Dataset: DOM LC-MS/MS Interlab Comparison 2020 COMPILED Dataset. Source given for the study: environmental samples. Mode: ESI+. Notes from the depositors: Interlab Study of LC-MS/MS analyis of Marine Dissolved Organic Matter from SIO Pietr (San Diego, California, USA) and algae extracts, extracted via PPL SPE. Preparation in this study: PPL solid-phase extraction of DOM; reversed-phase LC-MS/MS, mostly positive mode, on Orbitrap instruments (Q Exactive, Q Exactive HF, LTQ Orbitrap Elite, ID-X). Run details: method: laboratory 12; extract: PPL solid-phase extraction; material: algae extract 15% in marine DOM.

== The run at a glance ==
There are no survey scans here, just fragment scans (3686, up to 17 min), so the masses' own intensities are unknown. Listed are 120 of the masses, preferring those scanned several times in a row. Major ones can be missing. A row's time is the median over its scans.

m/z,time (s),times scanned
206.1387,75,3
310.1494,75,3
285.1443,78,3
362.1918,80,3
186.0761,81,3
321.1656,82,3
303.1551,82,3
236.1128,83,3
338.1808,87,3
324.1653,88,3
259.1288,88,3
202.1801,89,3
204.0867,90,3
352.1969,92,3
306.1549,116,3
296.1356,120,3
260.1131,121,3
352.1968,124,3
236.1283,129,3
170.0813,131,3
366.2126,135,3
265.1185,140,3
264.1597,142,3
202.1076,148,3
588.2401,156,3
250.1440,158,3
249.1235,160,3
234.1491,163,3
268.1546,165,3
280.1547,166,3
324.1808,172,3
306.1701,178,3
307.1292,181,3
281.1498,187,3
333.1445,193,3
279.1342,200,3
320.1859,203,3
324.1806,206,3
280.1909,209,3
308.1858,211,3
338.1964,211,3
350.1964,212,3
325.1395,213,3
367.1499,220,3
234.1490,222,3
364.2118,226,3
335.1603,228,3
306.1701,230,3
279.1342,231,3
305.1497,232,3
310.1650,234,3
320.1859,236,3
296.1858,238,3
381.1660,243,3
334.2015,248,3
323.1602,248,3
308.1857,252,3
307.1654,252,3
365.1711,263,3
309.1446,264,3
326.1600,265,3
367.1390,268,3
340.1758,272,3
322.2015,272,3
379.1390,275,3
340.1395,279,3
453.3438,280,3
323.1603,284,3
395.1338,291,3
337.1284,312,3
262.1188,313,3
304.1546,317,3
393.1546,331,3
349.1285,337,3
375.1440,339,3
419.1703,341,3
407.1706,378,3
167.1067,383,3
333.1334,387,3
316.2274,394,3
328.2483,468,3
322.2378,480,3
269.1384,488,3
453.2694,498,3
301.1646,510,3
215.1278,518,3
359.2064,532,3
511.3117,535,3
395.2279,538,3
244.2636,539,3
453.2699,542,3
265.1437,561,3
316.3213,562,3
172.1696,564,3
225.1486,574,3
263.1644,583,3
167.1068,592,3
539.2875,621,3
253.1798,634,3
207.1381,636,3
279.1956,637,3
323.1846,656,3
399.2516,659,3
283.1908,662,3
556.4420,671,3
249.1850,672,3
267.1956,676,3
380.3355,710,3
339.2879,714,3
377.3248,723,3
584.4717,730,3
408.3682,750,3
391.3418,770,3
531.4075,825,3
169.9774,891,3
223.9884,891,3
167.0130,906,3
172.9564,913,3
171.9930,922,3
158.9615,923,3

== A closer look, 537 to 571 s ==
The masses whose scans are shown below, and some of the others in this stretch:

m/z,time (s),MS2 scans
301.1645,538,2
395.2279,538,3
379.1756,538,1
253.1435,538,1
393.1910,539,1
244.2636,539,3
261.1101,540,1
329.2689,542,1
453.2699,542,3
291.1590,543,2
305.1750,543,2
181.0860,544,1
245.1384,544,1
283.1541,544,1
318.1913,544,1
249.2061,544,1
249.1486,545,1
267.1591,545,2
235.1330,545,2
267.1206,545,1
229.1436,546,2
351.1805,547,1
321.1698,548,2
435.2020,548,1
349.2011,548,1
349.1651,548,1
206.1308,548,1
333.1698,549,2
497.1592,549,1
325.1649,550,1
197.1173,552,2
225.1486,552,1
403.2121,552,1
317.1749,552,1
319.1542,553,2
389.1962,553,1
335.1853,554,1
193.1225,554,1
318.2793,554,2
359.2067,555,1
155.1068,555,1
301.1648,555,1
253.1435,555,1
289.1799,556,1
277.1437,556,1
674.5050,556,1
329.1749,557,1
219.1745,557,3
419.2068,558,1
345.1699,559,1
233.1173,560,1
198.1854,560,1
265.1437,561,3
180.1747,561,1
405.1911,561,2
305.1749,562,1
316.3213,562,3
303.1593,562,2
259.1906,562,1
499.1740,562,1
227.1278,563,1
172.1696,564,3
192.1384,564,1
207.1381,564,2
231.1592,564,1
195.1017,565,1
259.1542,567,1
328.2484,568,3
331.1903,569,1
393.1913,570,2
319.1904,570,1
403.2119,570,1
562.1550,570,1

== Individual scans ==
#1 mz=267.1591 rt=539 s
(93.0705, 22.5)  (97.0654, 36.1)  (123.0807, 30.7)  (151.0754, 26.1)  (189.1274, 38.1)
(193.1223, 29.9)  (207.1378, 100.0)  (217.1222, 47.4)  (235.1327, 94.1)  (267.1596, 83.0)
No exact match. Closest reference: Methyl jasmonate, CCC=CCC1C(=O)CCC1CC(=O)OC ([M+H]+ 225.1485), shifted by +42.0106 (+C2H2O). (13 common, 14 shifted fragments) Formula C15H22O4, [M+H]+. Treat the relationship as a lead only.
Assigned peaks: 93.0705: C7H9+ loss of C8H14O4; 97.0654: C6H9O+ loss of C9H14O3; 151.0754: C9H11O2+ loss of C6H12O2; 189.1274: C13H17O+ loss of C2H6O3; 193.1223: C12H17O2+ loss of C3H6O2; 207.1378: C13H19O2+ loss of C2H4O2; 217.1222: C14H17O2+; 235.1327: C14H19O3+ loss of CH4O; 267.1596: precursor

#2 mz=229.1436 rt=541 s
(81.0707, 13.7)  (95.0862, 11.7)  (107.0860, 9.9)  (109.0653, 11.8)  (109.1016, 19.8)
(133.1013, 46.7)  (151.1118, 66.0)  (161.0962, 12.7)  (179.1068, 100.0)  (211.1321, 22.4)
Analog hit: 10-Methoxy-10-oxodecanoic acid | COC(=O)CCCCCCCCC(=O)O | [M+H]+ | delta +12.0000 | +C. 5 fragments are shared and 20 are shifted. Ion C12H21O4+, neutral C12H20O4. Treat the relationship as a lead only.
Assigned peaks: 81.0707: C6H9+ loss of C6H12O4; 95.0862: C7H11+ loss of C5H10O4; 107.0860: C8H11+ loss of C4H10O4; 109.0653: C7H9O+ loss of C5H12O3; 109.1016: C8H13+ loss of C4H8O4; 151.1118: C10H15O+ loss of C2H6O3; 161.0962: C11H13O+; 179.1068: C11H15O2+

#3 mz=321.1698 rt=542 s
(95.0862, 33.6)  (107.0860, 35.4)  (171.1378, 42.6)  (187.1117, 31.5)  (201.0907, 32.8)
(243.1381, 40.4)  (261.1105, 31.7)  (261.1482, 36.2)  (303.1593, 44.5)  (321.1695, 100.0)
The ion is C18H25O5+. Confidence 1.00.
Assigned peaks: 95.0862: C7H11+; 107.0860: C8H11+; 171.1378: C10H19O2+ loss of C8H6O3; 187.1117: C13H15O+ loss of C5H10O4; 201.0907: C13H13O2+ loss of C5H12O3; 243.1381: C16H19O2+ loss of C2H6O3; 303.1593: C18H23O4+ loss of H2O; 321.1695: precursor

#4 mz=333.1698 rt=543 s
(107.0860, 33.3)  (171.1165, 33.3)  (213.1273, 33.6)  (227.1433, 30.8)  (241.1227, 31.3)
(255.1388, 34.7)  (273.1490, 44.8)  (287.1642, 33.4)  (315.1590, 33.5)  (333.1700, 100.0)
The ion is C19H25O5+. Confidence 1.00.
Assigned peaks: 107.0860: C8H11+; 171.1165: C13H15+ loss of C6H10O5; 213.1273: C15H17O+ loss of C4H8O4; 227.1433: C16H19O+ loss of C3H6O4; 241.1227: C16H17O2+ loss of C3H8O3; 255.1388: C17H19O2+ loss of C2H6O3; 273.1490: C17H21O3+ loss of C2H4O2; 287.1642: C18H23O3+ loss of CH2O2; 315.1590: C19H23O4+ loss of H2O; 333.1700: precursor

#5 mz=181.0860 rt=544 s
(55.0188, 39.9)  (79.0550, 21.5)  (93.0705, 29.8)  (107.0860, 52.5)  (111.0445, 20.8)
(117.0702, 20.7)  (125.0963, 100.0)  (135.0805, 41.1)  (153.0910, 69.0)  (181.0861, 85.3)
The ion is C10H13O3+. Confidence 1.00.
Assigned peaks: 55.0188: C3H3O+ loss of C7H10O2; 79.0550: C6H7+ loss of C4H6O3; 93.0705: C7H9+ loss of C3H4O3; 107.0860: C8H11+ loss of C2H2O3; 111.0445: C6H7O2+ loss of C4H6O; 117.0702: C9H9+ loss of CH2O2 + H2O; 125.0963: C8H13O+ loss of C2O2; 135.0805: C9H11O+ loss of CH2O2; 153.0910: C9H13O2+ loss of CO; 181.0861: precursor

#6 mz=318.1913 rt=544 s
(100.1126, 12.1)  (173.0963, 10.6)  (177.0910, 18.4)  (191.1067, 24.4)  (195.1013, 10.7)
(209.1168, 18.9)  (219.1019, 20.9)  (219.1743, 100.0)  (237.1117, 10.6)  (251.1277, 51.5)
Best ion formula, uncertain: C15H28NO6+.

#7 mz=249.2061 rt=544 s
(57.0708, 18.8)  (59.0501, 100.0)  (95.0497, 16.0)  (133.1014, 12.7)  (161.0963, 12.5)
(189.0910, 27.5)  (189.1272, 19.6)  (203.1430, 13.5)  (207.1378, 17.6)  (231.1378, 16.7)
C13H29O4+; most likely C13H28O4 as [M+H]+. No structure assigned. Confidence 0.94. Class: Organooxygen compounds.
Assigned peaks: 57.0708: C4H9+ loss of C9H20O4; 59.0501: C3H7O+ loss of C10H22O3; 95.0497: C6H7O+

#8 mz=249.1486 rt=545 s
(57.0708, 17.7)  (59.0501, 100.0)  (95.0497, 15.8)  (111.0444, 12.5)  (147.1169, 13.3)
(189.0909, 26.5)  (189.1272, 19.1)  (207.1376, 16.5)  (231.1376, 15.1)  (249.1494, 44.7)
C15H21O3+; most likely C15H20O3 as [M+H]+. No structure assigned. Confidence 0.90.
Assigned peaks: 57.0708: C4H9+ loss of C11H12O3; 59.0501: C3H7O+ loss of C12H14O2; 95.0497: C6H7O+ loss of C9H14O2; 111.0444: C6H7O2+ loss of C9H14O; 147.1169: C11H15+ loss of C4H6O3; 189.0909: C12H13O2+ loss of C3H8O; 189.1272: C13H17O+ loss of C2H4O2; 249.1494: precursor

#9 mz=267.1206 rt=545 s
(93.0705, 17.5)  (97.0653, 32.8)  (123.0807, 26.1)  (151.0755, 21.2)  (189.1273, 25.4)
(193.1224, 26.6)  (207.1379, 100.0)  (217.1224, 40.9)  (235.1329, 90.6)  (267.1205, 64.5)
Best ion formula, uncertain: C12H20NaO5+.

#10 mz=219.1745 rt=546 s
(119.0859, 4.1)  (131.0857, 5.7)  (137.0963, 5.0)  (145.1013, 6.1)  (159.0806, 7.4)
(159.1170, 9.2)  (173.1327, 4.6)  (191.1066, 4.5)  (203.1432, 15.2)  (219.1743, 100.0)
The ion is C15H23O+. Confidence 1.00.
Assigned peaks: 119.0859: C9H11+ loss of C6H12O; 131.0857: C10H11+ loss of C5H12O; 137.0963: C9H13O+ loss of C6H10; 145.1013: C11H13+ loss of C4H10O; 159.1170: C12H15+ loss of C3H8O; 173.1327: C13H17+ loss of C2H6O; 203.1432: C14H19O+ loss of CH4; 219.1743: precursor

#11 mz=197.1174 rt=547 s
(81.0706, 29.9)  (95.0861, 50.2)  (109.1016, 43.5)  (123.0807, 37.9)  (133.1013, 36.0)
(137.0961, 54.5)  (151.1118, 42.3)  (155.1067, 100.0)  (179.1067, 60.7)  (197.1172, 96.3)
The ion is C11H17O3+. Confidence 1.00.
Assigned peaks: 81.0706: C6H9+ loss of C5H8O3; 95.0861: C7H11+ loss of C4H6O3; 109.1016: C8H13+ loss of C3H4O3; 137.0961: C9H13O+ loss of C2H4O2; 151.1118: C10H15O+ loss of CH2O2; 155.1067: C9H15O2+ loss of C2H2O; 179.1067: C11H15O2+ loss of H2O; 197.1172: precursor

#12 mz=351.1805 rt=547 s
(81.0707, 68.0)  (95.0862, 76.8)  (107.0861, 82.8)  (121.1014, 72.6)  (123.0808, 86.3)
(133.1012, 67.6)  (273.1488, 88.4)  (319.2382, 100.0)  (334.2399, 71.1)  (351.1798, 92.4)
The ion is C19H27O6+. Confidence 0.99.
Assigned peaks: 81.0707: C6H9+; 95.0862: C7H11+; 107.0861: C8H11+; 273.1488: C17H21O3+ loss of C2H6O3; 351.1798: precursor

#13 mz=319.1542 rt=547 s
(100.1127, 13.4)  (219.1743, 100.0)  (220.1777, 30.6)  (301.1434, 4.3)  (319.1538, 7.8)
The ion is C18H23O5+. Confidence 0.98.
Assigned peaks: 219.1743: C15H23O+ loss of C3O4; 301.1434: C18H21O4+ loss of H2O; 319.1538: precursor

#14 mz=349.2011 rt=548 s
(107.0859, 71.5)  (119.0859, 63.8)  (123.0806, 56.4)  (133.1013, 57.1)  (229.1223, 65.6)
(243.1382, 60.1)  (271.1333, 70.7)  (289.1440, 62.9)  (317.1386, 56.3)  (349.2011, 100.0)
The ion is C20H29O5+. Confidence 1.00.
Assigned peaks: 107.0859: C8H11+; 119.0859: C9H11+; 229.1223: C15H17O2+ loss of C5H12O3; 243.1382: C16H19O2+ loss of C4H10O3; 271.1333: C17H19O3+; 289.1440: C17H21O4+ loss of C3H8O; 349.2011: precursor

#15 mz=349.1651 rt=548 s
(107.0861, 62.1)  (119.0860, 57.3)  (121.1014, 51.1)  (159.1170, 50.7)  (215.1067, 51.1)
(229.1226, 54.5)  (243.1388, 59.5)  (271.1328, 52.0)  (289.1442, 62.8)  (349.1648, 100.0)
The ion is C19H25O6+. Confidence 1.00.
Assigned peaks: 107.0861: C8H11+; 119.0860: C9H11+; 159.1170: C12H15+ loss of C7H10O6; 215.1067: C14H15O2+ loss of C5H10O4; 229.1226: C15H17O2+ loss of C4H8O4; 243.1388: C16H19O2+ loss of C3H6O4; 271.1328: C17H19O3+ loss of C2H6O3; 289.1442: C17H21O4+ loss of C2H4O2; 349.1648: precursor

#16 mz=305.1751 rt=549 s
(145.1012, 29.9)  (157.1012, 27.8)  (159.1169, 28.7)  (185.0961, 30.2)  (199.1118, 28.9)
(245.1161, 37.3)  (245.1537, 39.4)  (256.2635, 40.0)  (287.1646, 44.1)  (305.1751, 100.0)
The ion is C18H25O4+. Confidence 1.00.
Assigned peaks: 145.1012: C11H13+ loss of C7H12O4; 157.1012: C12H13+ loss of C6H12O4; 159.1169: C12H15+ loss of C6H10O4; 185.0961: C13H13O+ loss of C5H12O3; 199.1118: C14H15O+ loss of C4H10O3; 245.1537: C16H21O2+ loss of C2H4O2; 287.1646: C18H23O3+ loss of H2O; 305.1751: precursor

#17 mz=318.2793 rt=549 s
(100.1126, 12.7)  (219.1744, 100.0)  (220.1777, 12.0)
The ion is C21H36NO+. Confidence 1.00.
Assigned peaks: 100.1126: C6H14N+; 219.1744: C15H23O+ loss of C6H13N

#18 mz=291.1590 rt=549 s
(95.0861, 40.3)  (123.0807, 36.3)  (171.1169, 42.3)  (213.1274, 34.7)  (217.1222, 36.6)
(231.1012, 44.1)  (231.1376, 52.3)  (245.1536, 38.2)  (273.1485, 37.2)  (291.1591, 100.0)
The ion is C17H23O4+. Confidence 1.00.
Assigned peaks: 95.0861: C7H11+ loss of C10H12O4; 171.1169: C13H15+ loss of C4H8O4; 213.1274: C15H17O+ loss of C2H6O3; 217.1222: C14H17O2+ loss of C3H6O2; 245.1536: C16H21O2+ loss of CH2O2; 273.1485: C17H21O3+ loss of H2O; 291.1591: precursor

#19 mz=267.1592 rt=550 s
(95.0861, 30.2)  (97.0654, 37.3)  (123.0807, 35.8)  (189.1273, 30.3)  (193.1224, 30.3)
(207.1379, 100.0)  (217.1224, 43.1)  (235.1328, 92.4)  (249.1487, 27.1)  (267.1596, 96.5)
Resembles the [M+H]+ spectrum of Methyl jasmonate (CCC=CCC1C(=O)CCC1CC(=O)OC, m/z 225.1485); the precursor differs by +C2H2O. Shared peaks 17, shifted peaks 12. That gives C15H22O4 ([M+H]+). The link is tentative.
Assigned peaks: 95.0861: C7H11+ loss of C8H12O4; 97.0654: C6H9O+ loss of C9H14O3; 189.1273: C13H17O+ loss of C2H6O3; 193.1224: C12H17O2+ loss of C3H6O2; 207.1379: C13H19O2+ loss of C2H4O2; 217.1224: C14H17O2+; 235.1328: C14H19O3+ loss of CH4O; 249.1487: C15H21O3+ loss of H2O; 267.1596: precursor

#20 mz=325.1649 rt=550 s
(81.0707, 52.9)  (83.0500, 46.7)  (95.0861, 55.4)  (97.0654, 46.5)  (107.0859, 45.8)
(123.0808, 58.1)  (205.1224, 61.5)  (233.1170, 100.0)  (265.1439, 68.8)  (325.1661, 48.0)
C17H25O6+; most likely C17H24O6 as [M+H]+. No structure assigned. Confidence 0.80.
Assigned peaks: 81.0707: C6H9+; 83.0500: C5H7O+; 95.0861: C7H11+; 97.0654: C6H9O+; 107.0859: C8H11+; 205.1224: C13H17O2+ loss of C4H8O4; 265.1439: C15H21O4+ loss of C2H4O2; 325.1661: precursor

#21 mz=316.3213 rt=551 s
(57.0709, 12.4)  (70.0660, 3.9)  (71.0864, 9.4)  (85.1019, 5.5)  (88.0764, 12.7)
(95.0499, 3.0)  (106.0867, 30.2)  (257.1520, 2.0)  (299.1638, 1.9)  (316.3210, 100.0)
The ion is C19H42NO2+. Confidence 1.00.
Assigned peaks: 57.0709: C4H9+; 71.0864: C5H11+; 85.1019: C6H13+; 316.3210: precursor

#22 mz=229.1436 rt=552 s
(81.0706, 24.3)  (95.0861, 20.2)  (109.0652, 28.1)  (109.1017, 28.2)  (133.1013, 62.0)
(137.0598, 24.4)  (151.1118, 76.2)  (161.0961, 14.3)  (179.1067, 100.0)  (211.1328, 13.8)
C12H21O4+; most likely C12H20O4 as [M+H]+. No structure assigned. Confidence 0.95.
Assigned peaks: 81.0706: C6H9+ loss of C6H12O4; 95.0861: C7H11+ loss of C5H10O4; 109.0652: C7H9O+ loss of C5H12O3; 109.1017: C8H13+ loss of C4H8O4; 151.1118: C10H15O+ loss of C2H6O3; 161.0961: C11H13O+; 179.1067: C11H15O2+; 211.1328: C12H19O3+ loss of H2O

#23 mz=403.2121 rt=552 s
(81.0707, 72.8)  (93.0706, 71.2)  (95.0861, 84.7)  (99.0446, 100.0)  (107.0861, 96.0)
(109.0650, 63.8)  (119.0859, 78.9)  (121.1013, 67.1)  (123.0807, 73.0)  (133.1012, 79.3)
The ion is C23H31O6+. Confidence 0.99.
Assigned peaks: 81.0707: C6H9+; 93.0706: C7H9+; 95.0861: C7H11+; 99.0446: C5H7O2+; 107.0861: C8H11+; 109.0650: C7H9O+; 119.0859: C9H11+

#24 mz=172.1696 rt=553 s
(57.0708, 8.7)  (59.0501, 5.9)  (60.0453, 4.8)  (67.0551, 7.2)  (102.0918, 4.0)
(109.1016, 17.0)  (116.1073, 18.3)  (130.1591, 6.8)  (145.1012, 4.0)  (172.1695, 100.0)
C10H22NO+; most likely C10H21NO as [M+H]+. No structure assigned. Confidence 1.00.
Assigned peaks: 57.0708: C4H9+ loss of C6H13NO; 59.0501: C3H7O+ loss of C7H15N; 60.0453: C2H6NO+ loss of C8H16; 67.0551: C5H7+; 102.0918: C5H12NO+ loss of C5H10; 109.1016: C8H13+; 116.1073: C6H14NO+ loss of C4H8; 130.1591: C8H20N+ loss of C2H2O; 172.1695: precursor
Candidates for C10H21NO [M+H]+, with the chance of each: N,N-Dibutylacetamide, CCCCN(CCCC)C(C)=O 0.10; none of these 0.90

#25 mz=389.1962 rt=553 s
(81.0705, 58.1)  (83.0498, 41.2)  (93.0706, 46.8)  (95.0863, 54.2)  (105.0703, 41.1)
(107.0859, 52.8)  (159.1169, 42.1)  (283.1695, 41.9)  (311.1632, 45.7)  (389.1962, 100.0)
The ion is C22H29O6+. Confidence 1.00.
Assigned peaks: 81.0705: C6H9+; 83.0498: C5H7O+; 93.0706: C7H9+; 95.0863: C7H11+; 105.0703: C8H9+; 107.0859: C8H11+; 159.1169: C12H15+; 283.1695: C19H23O2+ loss of C3H6O4; 389.1962: precursor

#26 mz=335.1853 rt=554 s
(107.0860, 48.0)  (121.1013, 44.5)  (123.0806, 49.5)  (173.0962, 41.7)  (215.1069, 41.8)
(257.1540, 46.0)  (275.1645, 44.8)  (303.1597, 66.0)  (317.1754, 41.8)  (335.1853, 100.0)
The ion is C19H27O5+. Confidence 1.00.
Assigned peaks: 107.0860: C8H11+; 173.0962: C12H13O+ loss of C7H14O4; 215.1069: C14H15O2+ loss of C5H12O3; 257.1540: C17H21O2+ loss of C2H6O3; 275.1645: C17H23O3+ loss of C2H4O2; 303.1597: C18H23O4+ loss of CH4O; 317.1754: C19H25O4+ loss of H2O; 335.1853: precursor

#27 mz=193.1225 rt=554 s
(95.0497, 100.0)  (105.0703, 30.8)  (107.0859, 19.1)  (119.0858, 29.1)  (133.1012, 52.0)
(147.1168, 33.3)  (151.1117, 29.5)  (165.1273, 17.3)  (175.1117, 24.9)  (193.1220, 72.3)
The ion is C12H17O2+. Confidence 1.00.
Assigned peaks: 95.0497: C6H7O+ loss of C6H10O; 105.0703: C8H9+ loss of C4H8O2; 107.0859: C8H11+ loss of C4H6O2; 119.0858: C9H11+ loss of C3H6O2; 147.1168: C11H15+ loss of CH2O2; 151.1117: C10H15O+ loss of C2H2O; 165.1273: C11H17O+ loss of CO; 175.1117: C12H15O+ loss of H2O; 193.1220: precursor

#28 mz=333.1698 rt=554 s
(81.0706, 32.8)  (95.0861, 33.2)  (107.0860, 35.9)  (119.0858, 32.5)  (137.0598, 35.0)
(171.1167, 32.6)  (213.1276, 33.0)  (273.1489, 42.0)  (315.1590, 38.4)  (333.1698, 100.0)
The ion is C19H25O5+. Confidence 1.00.
Assigned peaks: 81.0706: C6H9+; 95.0861: C7H11+; 107.0860: C8H11+; 119.0858: C9H11+; 137.0598: C8H9O2+ loss of C11H16O3; 171.1167: C13H15+ loss of C6H10O5; 213.1276: C15H17O+ loss of C4H8O4; 273.1489: C17H21O3+ loss of C2H4O2; 315.1590: C19H23O4+ loss of H2O; 333.1698: precursor

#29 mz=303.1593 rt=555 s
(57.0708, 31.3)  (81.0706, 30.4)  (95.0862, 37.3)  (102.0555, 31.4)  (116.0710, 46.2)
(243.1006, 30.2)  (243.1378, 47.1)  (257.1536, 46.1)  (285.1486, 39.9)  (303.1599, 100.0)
The ion is C18H23O4+. Confidence 0.97.
Assigned peaks: 57.0708: C4H9+; 81.0706: C6H9+; 95.0862: C7H11+; 243.1378: C16H19O2+ loss of C2H4O2; 257.1536: C17H21O2+ loss of CH2O2; 285.1486: C18H21O3+ loss of H2O; 303.1599: precursor

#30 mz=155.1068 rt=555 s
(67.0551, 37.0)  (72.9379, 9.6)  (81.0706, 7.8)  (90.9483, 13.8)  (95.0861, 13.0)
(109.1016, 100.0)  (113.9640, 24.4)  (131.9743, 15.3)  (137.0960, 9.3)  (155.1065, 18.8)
The ion is C9H15O2+. Confidence 1.00.
Assigned peaks: 67.0551: C5H7+ loss of C4H8O2; 81.0706: C6H9+ loss of C3H6O2; 95.0861: C7H11+ loss of C2H4O2; 109.1016: C8H13+ loss of CH2O2; 137.0960: C9H13O+ loss of H2O; 155.1065: precursor

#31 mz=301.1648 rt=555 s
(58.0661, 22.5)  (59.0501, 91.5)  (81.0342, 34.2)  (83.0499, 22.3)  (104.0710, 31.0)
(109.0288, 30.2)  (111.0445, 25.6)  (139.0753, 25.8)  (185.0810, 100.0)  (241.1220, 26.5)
C15H25O6+; most likely C15H24O6 as [M+H]+. No structure assigned. Confidence 0.92.
Assigned peaks: 59.0501: C3H7O+; 81.0342: C5H5O+; 83.0499: C5H7O+; 109.0288: C6H5O2+ loss of C9H20O4; 111.0445: C6H7O2+ loss of C9H18O4; 139.0753: C8H11O2+ loss of C7H14O4; 185.0810: C9H13O4+ loss of C6H12O2

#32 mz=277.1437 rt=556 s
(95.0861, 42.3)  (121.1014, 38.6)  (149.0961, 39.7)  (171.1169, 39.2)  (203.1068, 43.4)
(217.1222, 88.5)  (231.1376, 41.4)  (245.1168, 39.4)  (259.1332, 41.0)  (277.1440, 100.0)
The ion is C16H21O4+. Confidence 1.00.
Assigned peaks: 95.0861: C7H11+ loss of C9H10O4; 149.0961: C10H13O+ loss of C6H8O3; 171.1169: C13H15+ loss of C3H6O4; 203.1068: C13H15O2+ loss of C3H6O2; 217.1222: C14H17O2+ loss of C2H4O2; 259.1332: C16H19O3+ loss of H2O; 277.1440: precursor

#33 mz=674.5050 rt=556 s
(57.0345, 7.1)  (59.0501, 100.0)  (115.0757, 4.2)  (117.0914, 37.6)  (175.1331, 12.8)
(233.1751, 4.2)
Best structure, with high confidence: PPG (11), CC(O)COC(C)COC(C)COC(C)COC(C)COC(C)COC(C)COC(C)COC(C)COC(C)COC(C)CO (C33H68O12, [M+NH4]+). Confidence 0.91. Class: Organooxygen compounds.
Assigned peaks: 57.0345: C3H5O+; 59.0501: C3H7O+; 115.0757: C6H11O2+; 117.0914: C6H13O2+; 175.1331: C9H19O3+; 233.1751: C12H25O4+
Candidates for C33H68O12 [M+NH4]+, with the chance of each: PPG (11), CC(O)COC(C)COC(C)COC(C)COC(C)COC(C)COC(C)COC(C)COC(C)COC(C)COC(C)CO 0.91; none of these 0.09

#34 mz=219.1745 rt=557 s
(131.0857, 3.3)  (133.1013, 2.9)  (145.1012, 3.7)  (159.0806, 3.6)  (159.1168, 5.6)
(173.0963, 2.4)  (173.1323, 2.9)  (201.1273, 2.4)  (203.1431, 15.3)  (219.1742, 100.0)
The ion is C15H23O+. Confidence 1.00.
Assigned peaks: 131.0857: C10H11+ loss of C5H12O; 145.1012: C11H13+ loss of C4H10O; 159.1168: C12H15+ loss of C3H8O; 173.1323: C13H17+ loss of C2H6O; 203.1431: C14H19O+ loss of CH4; 219.1742: precursor

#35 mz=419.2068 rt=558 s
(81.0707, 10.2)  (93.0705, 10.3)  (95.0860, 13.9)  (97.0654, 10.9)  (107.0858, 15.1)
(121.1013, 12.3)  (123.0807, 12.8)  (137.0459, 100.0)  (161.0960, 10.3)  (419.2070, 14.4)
Best ion formula, uncertain: C23H31O7+. Confidence 0.77.
Assigned peaks: 81.0707: C6H9+; 93.0705: C7H9+; 95.0860: C7H11+; 97.0654: C6H9O+; 107.0858: C8H11+; 137.0459: C4H9O5+; 161.0960: C11H13O+; 419.2070: precursor

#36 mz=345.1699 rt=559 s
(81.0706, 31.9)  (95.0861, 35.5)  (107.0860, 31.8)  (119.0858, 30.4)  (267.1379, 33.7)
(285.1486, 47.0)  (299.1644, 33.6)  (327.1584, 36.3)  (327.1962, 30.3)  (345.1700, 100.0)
The ion is C20H25O5+. Confidence 1.00.
Assigned peaks: 81.0706: C6H9+; 95.0861: C7H11+; 107.0860: C8H11+; 119.0858: C9H11+; 267.1379: C18H19O2+ loss of C2H6O3; 285.1486: C18H21O3+ loss of C2H4O2; 299.1644: C19H23O3+ loss of CH2O2; 345.1700: precursor

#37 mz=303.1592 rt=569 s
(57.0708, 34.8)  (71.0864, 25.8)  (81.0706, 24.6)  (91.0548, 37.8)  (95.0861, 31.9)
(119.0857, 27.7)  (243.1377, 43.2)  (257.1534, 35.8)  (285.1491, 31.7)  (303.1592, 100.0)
The ion is C18H23O4+. Confidence 0.99.
Assigned peaks: 57.0708: C4H9+; 71.0864: C5H11+; 81.0706: C6H9+; 91.0548: C7H7+; 95.0861: C7H11+; 119.0857: C9H11+ loss of C9H12O4; 257.1534: C17H21O2+ loss of CH2O2; 285.1491: C18H21O3+ loss of H2O; 303.1592: precursor

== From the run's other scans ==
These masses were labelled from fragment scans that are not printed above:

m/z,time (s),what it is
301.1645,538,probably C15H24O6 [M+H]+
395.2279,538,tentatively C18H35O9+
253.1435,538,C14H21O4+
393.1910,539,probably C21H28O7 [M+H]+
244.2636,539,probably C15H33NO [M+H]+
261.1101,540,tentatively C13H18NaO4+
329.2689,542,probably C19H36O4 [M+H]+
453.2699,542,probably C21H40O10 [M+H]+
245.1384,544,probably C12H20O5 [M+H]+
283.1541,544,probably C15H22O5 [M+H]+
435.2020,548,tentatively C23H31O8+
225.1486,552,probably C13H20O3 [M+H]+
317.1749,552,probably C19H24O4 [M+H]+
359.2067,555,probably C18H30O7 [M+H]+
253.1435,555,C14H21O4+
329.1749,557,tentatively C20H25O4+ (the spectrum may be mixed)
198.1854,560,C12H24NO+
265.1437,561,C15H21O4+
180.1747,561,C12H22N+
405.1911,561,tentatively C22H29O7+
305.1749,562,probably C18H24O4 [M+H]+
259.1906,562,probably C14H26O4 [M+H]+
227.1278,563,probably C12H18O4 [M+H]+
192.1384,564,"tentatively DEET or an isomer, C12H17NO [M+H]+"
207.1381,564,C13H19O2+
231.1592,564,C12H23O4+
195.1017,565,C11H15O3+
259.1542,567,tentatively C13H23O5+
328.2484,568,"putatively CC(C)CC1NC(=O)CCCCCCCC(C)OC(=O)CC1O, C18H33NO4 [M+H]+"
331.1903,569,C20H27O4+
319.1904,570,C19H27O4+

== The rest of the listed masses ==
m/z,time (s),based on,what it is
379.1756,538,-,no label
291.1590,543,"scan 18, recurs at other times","C17H23O4+ (perhaps background, or a peak's tail)"
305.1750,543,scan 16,C18H25O4+
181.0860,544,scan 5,C10H13O3+
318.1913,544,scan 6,tentatively C15H28NO6+
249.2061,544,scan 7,probably C13H28O4 [M+H]+
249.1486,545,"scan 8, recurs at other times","probably C15H20O3 [M+H]+ (perhaps background, or a peak's tail)"
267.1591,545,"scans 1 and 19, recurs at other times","probably C15H22O4 [M+H]+ (perhaps background, or a peak's tail)"
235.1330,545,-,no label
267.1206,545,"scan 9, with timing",probably [M+Na]+ of the molecule that gives 245.1384 (C12H20O5)
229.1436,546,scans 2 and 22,probably C12H20O4 [M+H]+
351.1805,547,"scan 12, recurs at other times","C19H27O6+ (perhaps background, or a peak's tail)"
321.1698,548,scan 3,C18H25O5+
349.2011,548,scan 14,C20H29O5+
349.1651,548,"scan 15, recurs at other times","C19H25O6+ (perhaps background, or a peak's tail)"
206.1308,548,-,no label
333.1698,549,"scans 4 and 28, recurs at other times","C19H25O5+ (perhaps background, or a peak's tail)"
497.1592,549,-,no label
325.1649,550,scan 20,probably C17H24O6 [M+H]+
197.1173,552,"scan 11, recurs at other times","C11H17O3+ (perhaps background, or a peak's tail)"
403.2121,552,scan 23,C23H31O6+
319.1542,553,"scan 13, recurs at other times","C18H23O5+ (perhaps background, or a peak's tail)"
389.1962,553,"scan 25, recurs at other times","C22H29O6+ (perhaps background, or a peak's tail)"
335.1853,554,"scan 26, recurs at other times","C19H27O5+ (perhaps background, or a peak's tail)"
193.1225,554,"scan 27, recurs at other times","C12H17O2+ (perhaps background, or a peak's tail)"
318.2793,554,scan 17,C21H36NO+
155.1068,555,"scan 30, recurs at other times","C9H15O2+ (perhaps background, or a peak's tail)"
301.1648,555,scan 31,probably C15H24O6 [M+H]+
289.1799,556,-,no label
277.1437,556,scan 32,C16H21O4+
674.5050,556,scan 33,"PPG (11), C33H68O12 [M+NH4]+, usually a lab contaminant"
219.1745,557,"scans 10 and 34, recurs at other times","C15H23O+ (perhaps background, or a peak's tail)"
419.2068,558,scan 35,tentatively C23H31O7+
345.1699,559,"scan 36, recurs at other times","C20H25O5+ (perhaps background, or a peak's tail)"
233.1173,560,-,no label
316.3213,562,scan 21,C19H42NO2+
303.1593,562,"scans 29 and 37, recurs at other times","C18H23O4+ (perhaps background, or a peak's tail)"
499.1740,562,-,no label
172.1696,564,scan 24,probably C10H21NO [M+H]+
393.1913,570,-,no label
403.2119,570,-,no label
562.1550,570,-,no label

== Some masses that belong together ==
- At 544 s, 2 masses probably come from one molecule, C12H20O5: 245.1384 [M+H]+ and 267.1206 [M+Na]+.